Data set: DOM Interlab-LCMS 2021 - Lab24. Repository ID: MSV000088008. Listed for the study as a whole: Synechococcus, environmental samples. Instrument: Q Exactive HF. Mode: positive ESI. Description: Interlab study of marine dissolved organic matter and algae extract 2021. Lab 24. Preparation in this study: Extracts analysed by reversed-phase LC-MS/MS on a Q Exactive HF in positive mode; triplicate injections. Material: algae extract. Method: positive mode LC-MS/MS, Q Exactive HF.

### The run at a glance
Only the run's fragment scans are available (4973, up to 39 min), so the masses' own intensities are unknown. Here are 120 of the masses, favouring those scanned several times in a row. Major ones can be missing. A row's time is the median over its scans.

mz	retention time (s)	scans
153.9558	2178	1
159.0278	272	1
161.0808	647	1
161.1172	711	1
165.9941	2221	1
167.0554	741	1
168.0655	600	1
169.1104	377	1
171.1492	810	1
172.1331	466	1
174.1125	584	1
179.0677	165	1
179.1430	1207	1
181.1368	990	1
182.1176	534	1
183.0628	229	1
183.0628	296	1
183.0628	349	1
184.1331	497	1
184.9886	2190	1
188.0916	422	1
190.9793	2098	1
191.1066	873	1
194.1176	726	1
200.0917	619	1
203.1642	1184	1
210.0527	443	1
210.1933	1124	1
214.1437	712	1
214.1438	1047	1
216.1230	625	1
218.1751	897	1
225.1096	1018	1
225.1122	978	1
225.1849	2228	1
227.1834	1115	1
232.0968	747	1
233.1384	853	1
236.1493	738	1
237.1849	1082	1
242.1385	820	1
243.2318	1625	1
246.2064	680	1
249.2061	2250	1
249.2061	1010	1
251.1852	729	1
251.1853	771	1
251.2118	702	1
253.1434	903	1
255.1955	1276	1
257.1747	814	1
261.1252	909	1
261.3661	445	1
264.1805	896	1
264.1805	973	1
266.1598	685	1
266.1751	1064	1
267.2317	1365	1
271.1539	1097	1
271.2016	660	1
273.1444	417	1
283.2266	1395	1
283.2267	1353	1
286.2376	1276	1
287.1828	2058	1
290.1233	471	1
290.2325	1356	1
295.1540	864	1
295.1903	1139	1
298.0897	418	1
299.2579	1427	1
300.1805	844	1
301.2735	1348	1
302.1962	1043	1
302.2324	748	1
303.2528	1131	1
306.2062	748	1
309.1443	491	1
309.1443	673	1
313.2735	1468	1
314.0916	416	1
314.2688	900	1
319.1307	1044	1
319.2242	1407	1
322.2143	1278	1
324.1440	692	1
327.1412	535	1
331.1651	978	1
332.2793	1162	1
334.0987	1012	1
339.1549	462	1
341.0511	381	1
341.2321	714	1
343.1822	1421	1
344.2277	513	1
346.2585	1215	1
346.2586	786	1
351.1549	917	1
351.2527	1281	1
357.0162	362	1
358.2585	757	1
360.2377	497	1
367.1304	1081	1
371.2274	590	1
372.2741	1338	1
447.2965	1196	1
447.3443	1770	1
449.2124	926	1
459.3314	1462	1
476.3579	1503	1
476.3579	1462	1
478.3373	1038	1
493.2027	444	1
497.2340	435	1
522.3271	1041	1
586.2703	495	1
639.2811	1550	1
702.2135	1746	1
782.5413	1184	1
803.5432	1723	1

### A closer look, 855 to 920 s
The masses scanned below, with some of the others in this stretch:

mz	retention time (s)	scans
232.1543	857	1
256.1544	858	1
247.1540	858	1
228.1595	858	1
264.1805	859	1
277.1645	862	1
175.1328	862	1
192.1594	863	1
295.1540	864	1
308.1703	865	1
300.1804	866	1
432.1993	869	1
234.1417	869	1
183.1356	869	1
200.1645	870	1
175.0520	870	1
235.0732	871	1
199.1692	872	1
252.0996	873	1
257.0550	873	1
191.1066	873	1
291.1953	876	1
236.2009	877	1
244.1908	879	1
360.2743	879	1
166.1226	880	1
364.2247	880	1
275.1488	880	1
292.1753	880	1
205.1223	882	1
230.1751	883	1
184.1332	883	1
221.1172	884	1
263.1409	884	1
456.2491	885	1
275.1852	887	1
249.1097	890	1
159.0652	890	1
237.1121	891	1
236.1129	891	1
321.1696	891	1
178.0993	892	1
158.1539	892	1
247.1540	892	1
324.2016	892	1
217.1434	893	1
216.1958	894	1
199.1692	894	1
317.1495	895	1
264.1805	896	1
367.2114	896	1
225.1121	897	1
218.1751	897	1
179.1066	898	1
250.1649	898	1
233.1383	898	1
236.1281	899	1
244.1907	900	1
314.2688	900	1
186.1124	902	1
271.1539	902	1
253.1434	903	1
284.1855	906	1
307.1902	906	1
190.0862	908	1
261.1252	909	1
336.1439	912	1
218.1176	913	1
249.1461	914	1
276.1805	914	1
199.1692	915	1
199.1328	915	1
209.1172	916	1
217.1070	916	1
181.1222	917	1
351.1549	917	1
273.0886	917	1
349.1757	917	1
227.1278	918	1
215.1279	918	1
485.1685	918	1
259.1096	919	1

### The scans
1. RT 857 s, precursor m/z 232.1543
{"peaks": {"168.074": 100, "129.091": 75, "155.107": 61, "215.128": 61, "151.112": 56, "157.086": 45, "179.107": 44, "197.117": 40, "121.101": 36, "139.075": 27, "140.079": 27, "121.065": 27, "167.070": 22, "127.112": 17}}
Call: Ion C11H22NO4+, likely [M+NH4]+ of C11H18O4; structure open.
Peak formulas, by exact mass: 121.065 C8H9O+; 127.112 C8H15O+ (C3H7NO3 lost); 129.091 C7H13O2+ (C4H9NO2 lost); 139.075 C8H11O2+; 151.112 C10H15O+; 155.107 C9H15O2+ (C2H7NO2 lost); 157.086 C8H13O3+ (C3H9NO lost); 179.107 C11H15O2+ (2 H2O + NH3 lost); 197.117 C11H17O3+ (H2O + NH3 lost); 215.128 C11H19O4+ (NH3 lost)

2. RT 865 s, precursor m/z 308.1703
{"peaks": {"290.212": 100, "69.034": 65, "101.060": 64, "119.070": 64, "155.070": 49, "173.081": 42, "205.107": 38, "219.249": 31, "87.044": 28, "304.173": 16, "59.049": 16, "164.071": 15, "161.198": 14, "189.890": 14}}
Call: Ion C13H26NO7+, likely [M+NH4]+ of C13H22O7; structure open. Likely class: Carboxylic acids and derivatives.
Peak formulas, by exact mass: 59.049 C3H7O+; 69.034 C4H5O+; 87.044 C4H7O2+; 101.060 C5H9O2+; 119.070 C5H11O3+ (C8H15NO4 lost); 155.070 C8H11O3+; 164.071 C9H10NO2+; 173.081 C8H13O4+ (C5H13NO3 lost); 205.107 C9H17O5+ (C4H9NO2 lost)
Possible structures for C13H22O7 [M+NH4]+ (probability): 46% COC(=O)CC(C)OC(=O)CC(C)OC(=O)CC(C)O; 54% not listed

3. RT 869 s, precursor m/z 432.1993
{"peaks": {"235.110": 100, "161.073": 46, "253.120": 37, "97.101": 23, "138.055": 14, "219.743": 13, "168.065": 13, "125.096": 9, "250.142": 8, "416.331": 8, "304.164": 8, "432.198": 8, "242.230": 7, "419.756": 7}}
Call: Small ions: 168.065 C8H10NO3+, 138.055 C7H8NO2+, 125.096 C8H13O+, 97.101 C7H13+.

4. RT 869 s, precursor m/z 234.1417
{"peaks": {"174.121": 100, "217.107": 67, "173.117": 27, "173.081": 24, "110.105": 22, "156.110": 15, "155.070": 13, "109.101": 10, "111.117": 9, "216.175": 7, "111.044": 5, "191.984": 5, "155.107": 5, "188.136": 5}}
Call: Precursor loses C2H4O2 to 174.121.

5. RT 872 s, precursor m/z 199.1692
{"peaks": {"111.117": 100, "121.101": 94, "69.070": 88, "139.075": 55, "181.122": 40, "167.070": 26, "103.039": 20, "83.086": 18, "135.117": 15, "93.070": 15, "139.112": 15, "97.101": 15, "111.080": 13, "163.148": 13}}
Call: Tentatively 5-Dodecanolide, CCCCCCCC1CCCC(=O)O1 (C12H22O2, [M+H]+). Likely class: Lactones.
Peak formulas, by exact mass: 69.070 C5H9+ (C7H14O2 lost); 83.086 C6H11+ (C6H12O2 lost); 93.070 C7H9+; 97.101 C7H13+ (C5H10O2 lost); 111.080 C7H11O+ (C5H12O lost); 111.117 C8H15+ (C4H8O2 lost); 135.117 C10H15+; 139.112 C9H15O+ (C3H8O lost); 163.148 C12H19+ (2 H2O lost)
Possible structures for C12H22O2 [M+H]+ (probability): 57% 5-Dodecanolide, CCCCCCCC1CCCC(=O)O1; 4% 5,5-dibutyloxolan-2-one, CCCCC1(CCCC)CCC(=O)O1; 39% not listed

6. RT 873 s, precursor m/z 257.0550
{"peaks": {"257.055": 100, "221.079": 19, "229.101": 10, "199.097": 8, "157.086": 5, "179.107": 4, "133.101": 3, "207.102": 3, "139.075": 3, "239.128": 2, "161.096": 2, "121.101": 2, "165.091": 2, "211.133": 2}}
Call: Ion C10H15ClNaO4+, likely [M+Na]+ of C10H15ClO4; structure open. This ion alone may not settle the call.
Peak formulas, by exact mass: 139.075 C8H11O2+ (C2H4ClNaO2 lost); 157.086 C8H13O3+ (C2H2ClNaO lost); 165.091 C10H13O2+; 199.097 C10H15O4+ (ClNa lost); 221.079 C10H14NaO4+ (HCl lost); 257.055 precursor

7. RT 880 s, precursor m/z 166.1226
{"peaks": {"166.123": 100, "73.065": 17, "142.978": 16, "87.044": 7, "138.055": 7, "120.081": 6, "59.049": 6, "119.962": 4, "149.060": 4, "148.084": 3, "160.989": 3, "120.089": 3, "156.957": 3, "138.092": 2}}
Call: Best ion formula, uncertain: C10H16NO+.

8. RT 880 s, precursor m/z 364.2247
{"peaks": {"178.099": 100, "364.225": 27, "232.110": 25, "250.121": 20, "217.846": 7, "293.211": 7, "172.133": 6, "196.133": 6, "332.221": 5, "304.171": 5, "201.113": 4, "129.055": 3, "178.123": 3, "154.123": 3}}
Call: Candidate ion formulas, none certain: C17H35NO5P+, score 0.15. Small ions: 172.133 C9H18NO2+.

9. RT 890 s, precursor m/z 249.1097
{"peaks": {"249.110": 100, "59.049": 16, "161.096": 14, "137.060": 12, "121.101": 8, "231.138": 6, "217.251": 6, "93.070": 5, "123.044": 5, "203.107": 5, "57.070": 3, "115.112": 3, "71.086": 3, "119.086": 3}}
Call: Ion C12H18NaO4+, likely [M+Na]+ of C12H18O4; structure open.
Peak formulas, by exact mass: 57.070 C4H9+ (C8H9NaO4 lost); 59.049 C3H7O+ (C9H11NaO3 lost); 71.086 C5H11+ (C7H7NaO4 lost); 93.070 C7H9+ (C5H9NaO4 lost); 115.112 C7H15O+ (C5H3NaO3 lost); 119.086 C9H11+ (C3H7NaO4 lost); 123.044 C7H7O2+ (C5H11NaO2 lost); 137.060 C8H9O2+ (C4H9NaO2 lost); 161.096 C11H13O+; 249.110 precursor

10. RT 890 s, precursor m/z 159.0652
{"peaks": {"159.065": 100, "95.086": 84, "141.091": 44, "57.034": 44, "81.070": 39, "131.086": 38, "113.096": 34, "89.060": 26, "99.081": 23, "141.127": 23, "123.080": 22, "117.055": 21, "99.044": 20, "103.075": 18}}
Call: Ion C7H11O4+, likely [M+H]+ of C7H10O4; structure open.
Peak formulas, by exact mass: 57.034 C3H5O+ (C4H6O3 lost); 81.070 C6H9+ (CH2O4 lost); 89.060 C4H9O2+ (C3H2O2 lost); 99.044 C5H7O2+ (C2H4O2 lost); 103.075 C5H11O2+ (C2O2 lost); 117.055 C5H9O3+ (C2H2O lost); 159.065 precursor

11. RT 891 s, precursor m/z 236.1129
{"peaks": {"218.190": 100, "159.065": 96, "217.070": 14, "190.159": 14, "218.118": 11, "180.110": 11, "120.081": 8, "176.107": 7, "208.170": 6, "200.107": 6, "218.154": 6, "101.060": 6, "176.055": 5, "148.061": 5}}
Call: Ion formula C9H18NO6+; adduct and structure open. This scan alone may not settle the call.

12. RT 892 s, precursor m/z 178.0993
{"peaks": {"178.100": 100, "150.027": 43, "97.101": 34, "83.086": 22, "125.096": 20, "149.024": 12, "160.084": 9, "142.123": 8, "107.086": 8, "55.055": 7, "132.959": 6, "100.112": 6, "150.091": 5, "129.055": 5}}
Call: Ion formula C8H17ClNO+; adduct and structure open. This scan alone may not settle the call.

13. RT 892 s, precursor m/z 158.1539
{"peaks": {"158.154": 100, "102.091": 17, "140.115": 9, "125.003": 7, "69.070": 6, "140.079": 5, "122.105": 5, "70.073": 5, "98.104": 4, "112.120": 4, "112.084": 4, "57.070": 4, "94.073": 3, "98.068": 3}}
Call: Ion C9H20NO+, likely [M+H]+ of C9H19NO; structure open.

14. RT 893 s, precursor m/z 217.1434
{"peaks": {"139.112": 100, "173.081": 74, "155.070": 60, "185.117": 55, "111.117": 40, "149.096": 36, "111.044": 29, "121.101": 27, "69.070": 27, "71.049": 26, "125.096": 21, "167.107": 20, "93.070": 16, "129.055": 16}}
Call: Tentatively 10-Methoxy-10-oxodecanoic acid, COC(=O)CCCCCCCCC(=O)O or a related isomer (C11H20O4, [M+H]+).
Peak formulas, by exact mass: 69.070 C5H9+ (C6H12O4 lost); 71.049 C4H7O+ (C7H14O3 lost); 93.070 C7H9+; 111.044 C6H7O2+; 111.117 C8H15+ (C3H6O4 lost); 125.096 C8H13O+ (C3H8O3 lost); 129.055 C6H9O3+ (C5H12O lost); 139.112 C9H15O+ (C2H6O3 lost); 149.096 C10H13O+; 155.070 C8H11O3+; 167.107 C10H15O2+; 173.081 C8H13O4+ (C3H8 lost); 185.117 C10H17O3+ (CH4O lost)
Possible structures for C11H20O4 [M+H]+ (probability): 13% 10-Methoxy-10-oxodecanoic acid, COC(=O)CCCCCCCCC(=O)O; 5% Undecanedioic acid, O=C(O)CCCCCCCCCC(=O)O; 82% not listed

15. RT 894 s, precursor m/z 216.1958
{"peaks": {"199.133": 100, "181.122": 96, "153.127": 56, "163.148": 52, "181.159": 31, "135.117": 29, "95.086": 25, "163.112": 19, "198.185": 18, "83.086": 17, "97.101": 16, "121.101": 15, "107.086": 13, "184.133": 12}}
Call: Ion C12H26NO2+, likely [M+NH4]+ of C12H22O2; structure open.
Peak formulas, by exact mass: 83.086 C6H11+ (C6H15NO2 lost); 95.086 C7H11+; 97.101 C7H13+ (C5H13NO2 lost); 107.086 C8H11+; 135.117 C10H15+; 153.127 C10H17O+; 163.148 C12H19+ (2 H2O + NH3 lost); 181.159 C12H21O+ (H2O + NH3 lost); 198.185 C12H24NO+ (H2O lost)

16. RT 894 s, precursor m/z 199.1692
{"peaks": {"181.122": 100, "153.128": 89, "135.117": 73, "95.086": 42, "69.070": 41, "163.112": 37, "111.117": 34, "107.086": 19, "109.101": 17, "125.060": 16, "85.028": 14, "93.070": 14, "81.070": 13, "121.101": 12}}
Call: Ion C12H23O2+, likely [M+H]+ of C12H22O2; structure open.
Peak formulas, by exact mass: 69.070 C5H9+ (C7H14O2 lost); 81.070 C6H9+ (C6H14O2 lost); 85.028 C4H5O2+ (C8H18 lost); 93.070 C7H9+; 95.086 C7H11+ (C5H12O2 lost); 107.086 C8H11+; 109.101 C8H13+ (C4H10O2 lost); 111.117 C8H15+ (C4H8O2 lost); 135.117 C10H15+; 153.128 C10H17O+ (C2H6O lost)

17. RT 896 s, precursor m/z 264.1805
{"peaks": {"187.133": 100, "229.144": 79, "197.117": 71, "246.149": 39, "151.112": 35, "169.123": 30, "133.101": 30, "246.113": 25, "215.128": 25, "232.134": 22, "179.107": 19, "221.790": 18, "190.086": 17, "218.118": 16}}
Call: Ion C12H26NO5+, likely [M+NH4]+ of C12H22O5; structure open.
Peak formulas, by exact mass: 133.101 C10H13+; 151.112 C10H15O+; 169.123 C10H17O2+; 179.107 C11H15O2+; 187.133 C10H19O3+ (C2H7NO2 lost); 197.117 C11H17O3+; 215.128 C11H19O4+; 229.144 C12H21O4+ (H2O + NH3 lost)

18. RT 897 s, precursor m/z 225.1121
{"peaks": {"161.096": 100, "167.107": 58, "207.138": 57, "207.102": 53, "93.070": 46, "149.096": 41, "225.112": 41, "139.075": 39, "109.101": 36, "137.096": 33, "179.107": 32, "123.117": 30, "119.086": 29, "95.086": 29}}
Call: Ion C12H17O4+, likely [M+H]+ of C12H16O4; structure open.
Peak formulas, by exact mass: 93.070 C7H9+ (C5H8O4 lost); 95.086 C7H11+ (C5H6O4 lost); 109.101 C8H13+ (C4H4O4 lost); 119.086 C9H11+ (C3H6O4 lost); 123.117 C9H15+ (C3H2O4 lost); 137.096 C9H13O+ (C3H4O3 lost); 139.075 C8H11O2+ (C4H6O2 lost); 149.096 C10H13O+ (C2H4O3 lost); 161.096 C11H13O+ (CH2O2 + H2O lost); 167.107 C10H15O2+ (C2H2O2 lost); 179.107 C11H15O2+ (CH2O2 lost); 207.102 C12H15O3+ (H2O lost); 225.112 precursor

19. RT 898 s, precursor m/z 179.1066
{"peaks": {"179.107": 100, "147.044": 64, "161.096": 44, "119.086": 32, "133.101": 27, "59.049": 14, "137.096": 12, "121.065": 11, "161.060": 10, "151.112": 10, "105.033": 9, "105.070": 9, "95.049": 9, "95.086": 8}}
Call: Ion C11H15O2+, likely [M+H]+ of C11H14O2; structure open.
Peak formulas, by exact mass: 59.049 C3H7O+ (C8H8O lost); 95.049 C6H7O+ (C5H8O lost); 95.086 C7H11+ (C4H4O2 lost); 105.033 C7H5O+ (C4H10O lost); 105.070 C8H9+ (C3H6O2 lost); 119.086 C9H11+ (C2H4O2 lost); 121.065 C8H9O+ (C3H6O lost); 133.101 C10H13+ (CH2O2 lost); 137.096 C9H13O+ (C2H2O lost); 151.112 C10H15O+ (CO lost); 161.096 C11H13O+ (H2O lost); 179.107 precursor

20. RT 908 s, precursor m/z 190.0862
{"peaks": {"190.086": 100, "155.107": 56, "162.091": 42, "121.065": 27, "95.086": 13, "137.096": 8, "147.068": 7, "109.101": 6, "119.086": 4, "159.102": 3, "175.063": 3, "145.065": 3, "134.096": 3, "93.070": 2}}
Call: Ion formula C11H12NO2+; adduct and structure open.

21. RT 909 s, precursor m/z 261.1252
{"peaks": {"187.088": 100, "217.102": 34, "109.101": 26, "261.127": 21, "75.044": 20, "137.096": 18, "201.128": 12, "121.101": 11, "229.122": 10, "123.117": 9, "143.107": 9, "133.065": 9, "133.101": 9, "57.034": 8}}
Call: Small ions: 143.107 C8H15O2+, 137.096 C9H13O+, 133.101 C10H13+, 123.117 C9H15+, 109.101 C8H13+, 75.044 C3H7O2+, 57.034 C3H5O+.

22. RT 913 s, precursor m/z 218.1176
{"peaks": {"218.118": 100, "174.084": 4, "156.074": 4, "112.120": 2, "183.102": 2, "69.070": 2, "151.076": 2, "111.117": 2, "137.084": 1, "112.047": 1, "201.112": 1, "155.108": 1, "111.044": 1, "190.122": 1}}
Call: Precursor loses CO to 190.122. Small ions: 151.076 C9H11O2+, 111.044 C6H7O2+, 69.070 C5H9+.

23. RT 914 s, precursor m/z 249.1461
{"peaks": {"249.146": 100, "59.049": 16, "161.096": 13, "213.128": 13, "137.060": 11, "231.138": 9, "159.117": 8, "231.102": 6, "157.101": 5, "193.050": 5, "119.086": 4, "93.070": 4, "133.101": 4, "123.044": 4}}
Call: Ion C13H22NaO3+, likely [M+Na]+ of C13H22O3; structure open. This ion alone may not settle the call.
Peak formulas, by exact mass: 59.049 C3H7O+ (C10H15NaO2 lost); 93.070 C7H9+ (C6H13NaO3 lost); 119.086 C9H11+; 123.044 C7H7O2+; 133.101 C10H13+; 137.060 C8H9O2+; 157.101 C12H13+; 159.117 C12H15+; 161.096 C11H13O+; 249.146 precursor

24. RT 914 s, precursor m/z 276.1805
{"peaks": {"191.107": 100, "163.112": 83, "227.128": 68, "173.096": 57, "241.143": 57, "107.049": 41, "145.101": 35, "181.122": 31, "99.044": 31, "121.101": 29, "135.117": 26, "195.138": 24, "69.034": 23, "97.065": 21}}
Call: Ion formula C13H26NO5+; adduct and structure open.
Peak formulas, by exact mass: 69.034 C4H5O+; 97.065 C6H9O+ (C7H17NO4 lost); 99.044 C5H7O2+ (C8H19NO3 lost); 107.049 C7H7O+; 135.117 C10H15+; 145.101 C11H13+; 163.112 C11H15O+; 173.096 C12H13O+; 181.122 C11H17O2+; 191.107 C12H15O2+; 195.138 C12H19O2+; 227.128 C12H19O4+; 241.143 C13H21O4+ (H2O + NH3 lost)

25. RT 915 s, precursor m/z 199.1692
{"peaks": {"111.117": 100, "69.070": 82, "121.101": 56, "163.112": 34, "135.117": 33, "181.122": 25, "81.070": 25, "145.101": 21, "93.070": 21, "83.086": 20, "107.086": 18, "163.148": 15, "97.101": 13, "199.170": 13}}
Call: Ion C12H23O2+, likely [M+H]+ of C12H22O2; structure open.
Peak formulas, by exact mass: 69.070 C5H9+ (C7H14O2 lost); 81.070 C6H9+ (C6H14O2 lost); 83.086 C6H11+ (C6H12O2 lost); 93.070 C7H9+; 97.101 C7H13+ (C5H10O2 lost); 107.086 C8H11+; 111.117 C8H15+ (C4H8O2 lost); 135.117 C10H15+; 163.148 C12H19+ (2 H2O lost); 199.170 precursor

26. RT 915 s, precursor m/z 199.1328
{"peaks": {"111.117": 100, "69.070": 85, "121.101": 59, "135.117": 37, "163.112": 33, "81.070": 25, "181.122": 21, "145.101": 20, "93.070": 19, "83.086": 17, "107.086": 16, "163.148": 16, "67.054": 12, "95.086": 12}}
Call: Ion formula C11H19O3+; adduct and structure open.
Peak formulas, by exact mass: 67.054 C5H7+ (C6H12O3 lost); 69.070 C5H9+ (C6H10O3 lost); 81.070 C6H9+ (C5H10O3 lost); 83.086 C6H11+ (C5H8O3 lost); 93.070 C7H9+ (C4H10O3 lost); 95.086 C7H11+ (C4H8O3 lost); 107.086 C8H11+ (C3H8O3 lost); 111.117 C8H15+ (C3H4O3 lost); 135.117 C10H15+ (CH2O2 + H2O lost); 145.101 C11H13+ (3 H2O lost); 163.112 C11H15O+ (2 H2O lost); 181.122 C11H17O2+ (H2O lost)

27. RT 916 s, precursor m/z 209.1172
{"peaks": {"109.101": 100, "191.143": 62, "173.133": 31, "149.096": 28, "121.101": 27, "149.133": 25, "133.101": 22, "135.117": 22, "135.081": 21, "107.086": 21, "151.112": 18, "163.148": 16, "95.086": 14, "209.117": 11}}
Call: Ion formula C12H17O3+; adduct and structure open.
Peak formulas, by exact mass: 95.086 C7H11+ (C5H6O3 lost); 107.086 C8H11+ (C4H6O3 lost); 109.101 C8H13+ (C4H4O3 lost); 133.101 C10H13+ (C2H4O3 lost); 135.081 C9H11O+ (C3H6O2 lost); 135.117 C10H15+ (C2H2O3 lost); 149.096 C10H13O+ (C2H4O2 lost); 151.112 C10H15O+ (C2H2O2 lost); 209.117 precursor

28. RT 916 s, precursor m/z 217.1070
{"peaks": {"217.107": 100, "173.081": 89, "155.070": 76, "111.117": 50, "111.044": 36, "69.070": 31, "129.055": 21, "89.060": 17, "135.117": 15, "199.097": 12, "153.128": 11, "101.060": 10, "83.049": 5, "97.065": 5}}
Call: Best ion formula, uncertain: C10H17O5+.
Peak formulas, by exact mass: 69.070 C5H9+ (C5H8O5 lost); 83.049 C5H7O+ (C5H10O4 lost); 89.060 C4H9O2+ (C6H8O3 lost); 97.065 C6H9O+ (C4H8O4 lost); 101.060 C5H9O2+ (C5H8O3 lost); 111.044 C6H7O2+ (C4H10O3 lost); 111.117 C8H15+ (C2H2O5 lost); 129.055 C6H9O3+ (C4H8O2 lost); 155.070 C8H11O3+ (C2H6O2 lost); 173.081 C8H13O4+ (C2H4O lost); 199.097 C10H15O4+ (H2O lost); 217.107 precursor

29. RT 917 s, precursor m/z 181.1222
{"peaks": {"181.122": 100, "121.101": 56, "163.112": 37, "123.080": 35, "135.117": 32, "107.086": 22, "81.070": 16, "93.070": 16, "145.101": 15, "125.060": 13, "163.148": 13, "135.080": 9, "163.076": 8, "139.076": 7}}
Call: Ion formula C11H17O2+; adduct and structure open.
Peak formulas, by exact mass: 81.070 C6H9+ (C5H8O2 lost); 93.070 C7H9+ (C4H8O2 lost); 107.086 C8H11+ (C3H6O2 lost); 123.080 C8H11O+ (C3H6O lost); 125.060 C7H9O2+ (C4H8 lost); 135.080 C9H11O+ (C2H6O lost); 135.117 C10H15+ (CH2O2 lost); 139.076 C8H11O2+ (C3H6 lost); 145.101 C11H13+ (2 H2O lost); 163.112 C11H15O+ (H2O lost); 181.122 precursor

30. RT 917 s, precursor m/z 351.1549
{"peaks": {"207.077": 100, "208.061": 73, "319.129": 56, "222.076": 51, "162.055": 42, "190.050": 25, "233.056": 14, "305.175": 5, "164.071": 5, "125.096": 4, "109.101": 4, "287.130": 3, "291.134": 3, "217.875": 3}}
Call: Best ion formula, uncertain: C17H23N2O6+.
Peak formulas, by exact mass: 125.096 C8H13O+; 162.055 C9H8NO2+ (C8H15NO4 lost); 164.071 C9H10NO2+ (C8H13NO4 lost); 190.050 C10H8NO3+ (C7H15NO3 lost); 207.077 C10H11N2O3+ (C7H12O3 lost); 208.061 C10H10NO4+ (C7H13NO2 lost); 222.076 C11H12NO4+ (C6H11NO2 lost); 233.056 C11H9N2O4+ (C6H14O2 lost); 319.129 C16H19N2O5+ (CH4O lost)

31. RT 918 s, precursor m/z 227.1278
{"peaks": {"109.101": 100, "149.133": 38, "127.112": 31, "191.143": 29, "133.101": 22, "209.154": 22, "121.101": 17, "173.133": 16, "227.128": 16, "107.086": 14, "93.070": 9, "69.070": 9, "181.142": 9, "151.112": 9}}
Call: Ion formula C12H19O4+; adduct and structure open.
Peak formulas, by exact mass: 69.070 C5H9+ (C7H10O4 lost); 93.070 C7H9+ (C5H10O4 lost); 107.086 C8H11+ (C4H8O4 lost); 109.101 C8H13+ (C4H6O4 lost); 127.112 C8H15O+ (C4H4O3 lost); 133.101 C10H13+ (C2H6O4 lost); 149.133 C11H17+ (CH2O4 lost); 151.112 C10H15O+ (C2H4O3 lost); 227.128 precursor

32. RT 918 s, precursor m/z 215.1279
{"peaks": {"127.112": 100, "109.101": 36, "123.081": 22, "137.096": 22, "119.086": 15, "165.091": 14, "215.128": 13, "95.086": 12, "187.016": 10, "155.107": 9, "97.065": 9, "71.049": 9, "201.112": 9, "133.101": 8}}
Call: Ion C11H19O4+, likely [M+H]+ of C11H18O4; structure open.
Peak formulas, by exact mass: 71.049 C4H7O+ (C7H12O3 lost); 95.086 C7H11+ (C4H8O4 lost); 97.065 C6H9O+ (C5H10O3 lost); 109.101 C8H13+ (C3H6O4 lost); 119.086 C9H11+; 123.081 C8H11O+ (C3H8O3 lost); 127.112 C8H15O+ (C3H4O3 lost); 133.101 C10H13+; 137.096 C9H13O+ (C2H6O3 lost); 155.107 C9H15O2+ (C2H4O2 lost); 165.091 C10H13O2+; 201.112 C10H17O4+ (CH2 lost); 215.128 precursor

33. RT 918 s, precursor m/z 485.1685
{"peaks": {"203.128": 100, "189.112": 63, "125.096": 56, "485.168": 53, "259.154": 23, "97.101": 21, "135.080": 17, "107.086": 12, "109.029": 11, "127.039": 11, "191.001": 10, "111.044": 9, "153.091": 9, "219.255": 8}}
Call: Candidate ion formulas, none certain: C19H33O12S+, score 0.15. Small ions: 153.091 C9H13O2+, 135.080 C9H11O+, 127.039 C6H7O3+, 125.096 C8H13O+, 111.044 C6H7O2+, 109.029 C6H5O2+, 107.086 C8H11+, 97.101 C7H13+.

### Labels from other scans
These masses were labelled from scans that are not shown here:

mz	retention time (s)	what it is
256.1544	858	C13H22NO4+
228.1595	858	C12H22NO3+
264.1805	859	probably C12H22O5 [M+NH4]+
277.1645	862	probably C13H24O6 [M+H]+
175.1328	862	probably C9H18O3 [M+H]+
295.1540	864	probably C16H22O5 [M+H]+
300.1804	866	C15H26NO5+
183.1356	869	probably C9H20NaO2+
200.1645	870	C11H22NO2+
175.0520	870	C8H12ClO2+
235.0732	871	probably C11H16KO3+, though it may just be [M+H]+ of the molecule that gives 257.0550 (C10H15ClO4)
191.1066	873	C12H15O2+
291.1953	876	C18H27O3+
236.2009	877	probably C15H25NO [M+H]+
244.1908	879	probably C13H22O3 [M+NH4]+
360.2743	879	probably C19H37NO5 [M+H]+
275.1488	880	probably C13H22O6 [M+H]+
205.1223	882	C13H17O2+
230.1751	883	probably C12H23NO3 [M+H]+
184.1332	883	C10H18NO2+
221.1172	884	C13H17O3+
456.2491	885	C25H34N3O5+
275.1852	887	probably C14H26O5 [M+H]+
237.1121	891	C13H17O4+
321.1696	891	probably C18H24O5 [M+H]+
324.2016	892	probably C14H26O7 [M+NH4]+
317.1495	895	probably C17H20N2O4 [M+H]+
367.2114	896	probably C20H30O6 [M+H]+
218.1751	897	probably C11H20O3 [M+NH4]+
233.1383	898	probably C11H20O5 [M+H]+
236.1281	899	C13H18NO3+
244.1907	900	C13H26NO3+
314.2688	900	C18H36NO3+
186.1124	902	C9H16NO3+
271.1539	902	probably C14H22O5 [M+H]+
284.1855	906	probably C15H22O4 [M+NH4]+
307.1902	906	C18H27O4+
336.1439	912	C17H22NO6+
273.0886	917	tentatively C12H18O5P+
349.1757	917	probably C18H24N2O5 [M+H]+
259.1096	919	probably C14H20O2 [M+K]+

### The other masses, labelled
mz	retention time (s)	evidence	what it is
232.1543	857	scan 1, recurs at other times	probably C11H18O4 [M+NH4]+ (perhaps background, or a peak's tail)
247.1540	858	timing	probably [M+H]+ of the molecule that gives 264.1805 (C12H22O5)
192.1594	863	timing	probably [M+NH4]+ of the molecule that gives 175.1328 (C9H18O3)
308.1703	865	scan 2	probably C13H22O7 [M+NH4]+
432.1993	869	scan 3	unknown
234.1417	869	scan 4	unknown
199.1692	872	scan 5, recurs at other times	tentatively 5-Dodecanolide, C12H22O2 [M+H]+ (perhaps background, or a peak's tail)
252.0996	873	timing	probably [M+NH4]+ of the molecule that gives 257.0550 (C10H15ClO4)
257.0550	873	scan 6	probably C10H15ClO4 [M+Na]+
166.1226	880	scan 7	tentatively C10H16NO+
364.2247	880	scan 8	unknown
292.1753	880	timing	probably [M+NH4]+ of the molecule that gives 275.1488 (C13H22O6)
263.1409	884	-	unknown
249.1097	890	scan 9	probably C12H18O4 [M+Na]+
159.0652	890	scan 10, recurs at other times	probably C7H10O4 [M+H]+ (perhaps background, or a peak's tail)
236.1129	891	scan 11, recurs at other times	probably C9H18NO6+ (perhaps background, or a peak's tail)
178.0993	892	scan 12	probably C8H17ClNO+
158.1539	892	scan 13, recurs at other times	probably C9H19NO [M+H]+ (perhaps background, or a peak's tail)
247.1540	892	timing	probably [M+H]+ of the molecule that gives 264.1805 (C12H22O5)
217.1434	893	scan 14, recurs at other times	tentatively 10-Methoxy-10-oxodecanoic acid or an isomer, C11H20O4 [M+H]+, usually a lab contaminant (perhaps background, or a peak's tail)
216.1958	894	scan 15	probably C12H22O2 [M+NH4]+
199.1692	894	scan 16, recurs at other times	probably C12H22O2 [M+H]+ (perhaps background, or a peak's tail)
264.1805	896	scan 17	probably C12H22O5 [M+NH4]+
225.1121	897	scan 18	probably C12H16O4 [M+H]+
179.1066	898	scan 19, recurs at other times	probably C11H14O2 [M+H]+ (perhaps background, or a peak's tail)
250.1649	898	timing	probably [M+NH4]+ of the molecule that gives 233.1383 (C11H20O5)
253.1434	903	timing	probably [M+H-H2O]+ of the molecule that gives 271.1539 (C14H22O5)
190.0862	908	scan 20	probably C11H12NO2+
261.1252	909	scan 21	unknown
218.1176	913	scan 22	unknown
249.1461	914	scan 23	probably C13H22O3 [M+Na]+
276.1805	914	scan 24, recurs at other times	C13H26NO5+ (perhaps background, or a peak's tail)
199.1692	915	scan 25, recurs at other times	probably C12H22O2 [M+H]+ (perhaps background, or a peak's tail)
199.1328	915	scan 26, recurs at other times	C11H19O3+ (perhaps background, or a peak's tail)
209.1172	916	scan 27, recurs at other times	C12H17O3+ (perhaps background, or a peak's tail)
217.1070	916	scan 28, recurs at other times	tentatively C10H17O5+ (perhaps background, or a peak's tail)
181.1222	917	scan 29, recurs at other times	C11H17O2+ (perhaps background, or a peak's tail)
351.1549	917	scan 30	tentatively C17H23N2O6+
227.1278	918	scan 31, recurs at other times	C12H19O4+ (perhaps background, or a peak's tail)
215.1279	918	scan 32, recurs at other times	probably C11H18O4 [M+H]+ (perhaps background, or a peak's tail)
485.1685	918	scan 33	unknown

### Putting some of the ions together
- At 859 s, 2 masses probably come from one molecule, C12H22O5: 264.1805 [M+NH4]+ and 247.1540 [M+H]+.
- At 862 s, 2 masses probably come from one molecule, C9H18O3: 175.1328 [M+H]+ and 192.1594 [M+NH4]+.
- At 873 s, 2 masses probably come from one molecule, C10H15ClO4: 257.0550 [M+Na]+ and 252.0996 [M+NH4]+.
- At 880 s, 2 masses probably come from one molecule, C13H22O6: 275.1488 [M+H]+ and 292.1753 [M+NH4]+.
- At 896 s, 2 masses probably come from one molecule, C12H22O5: 264.1805 [M+NH4]+ and 247.1540 [M+H]+.
- At 898 s, 2 masses probably come from one molecule, C11H20O5: 233.1383 [M+H]+ and 250.1649 [M+NH4]+.
- At 902 s, 2 masses probably come from one molecule, C14H22O5: 271.1539 [M+H]+ and 253.1434 [M+H-H2O]+.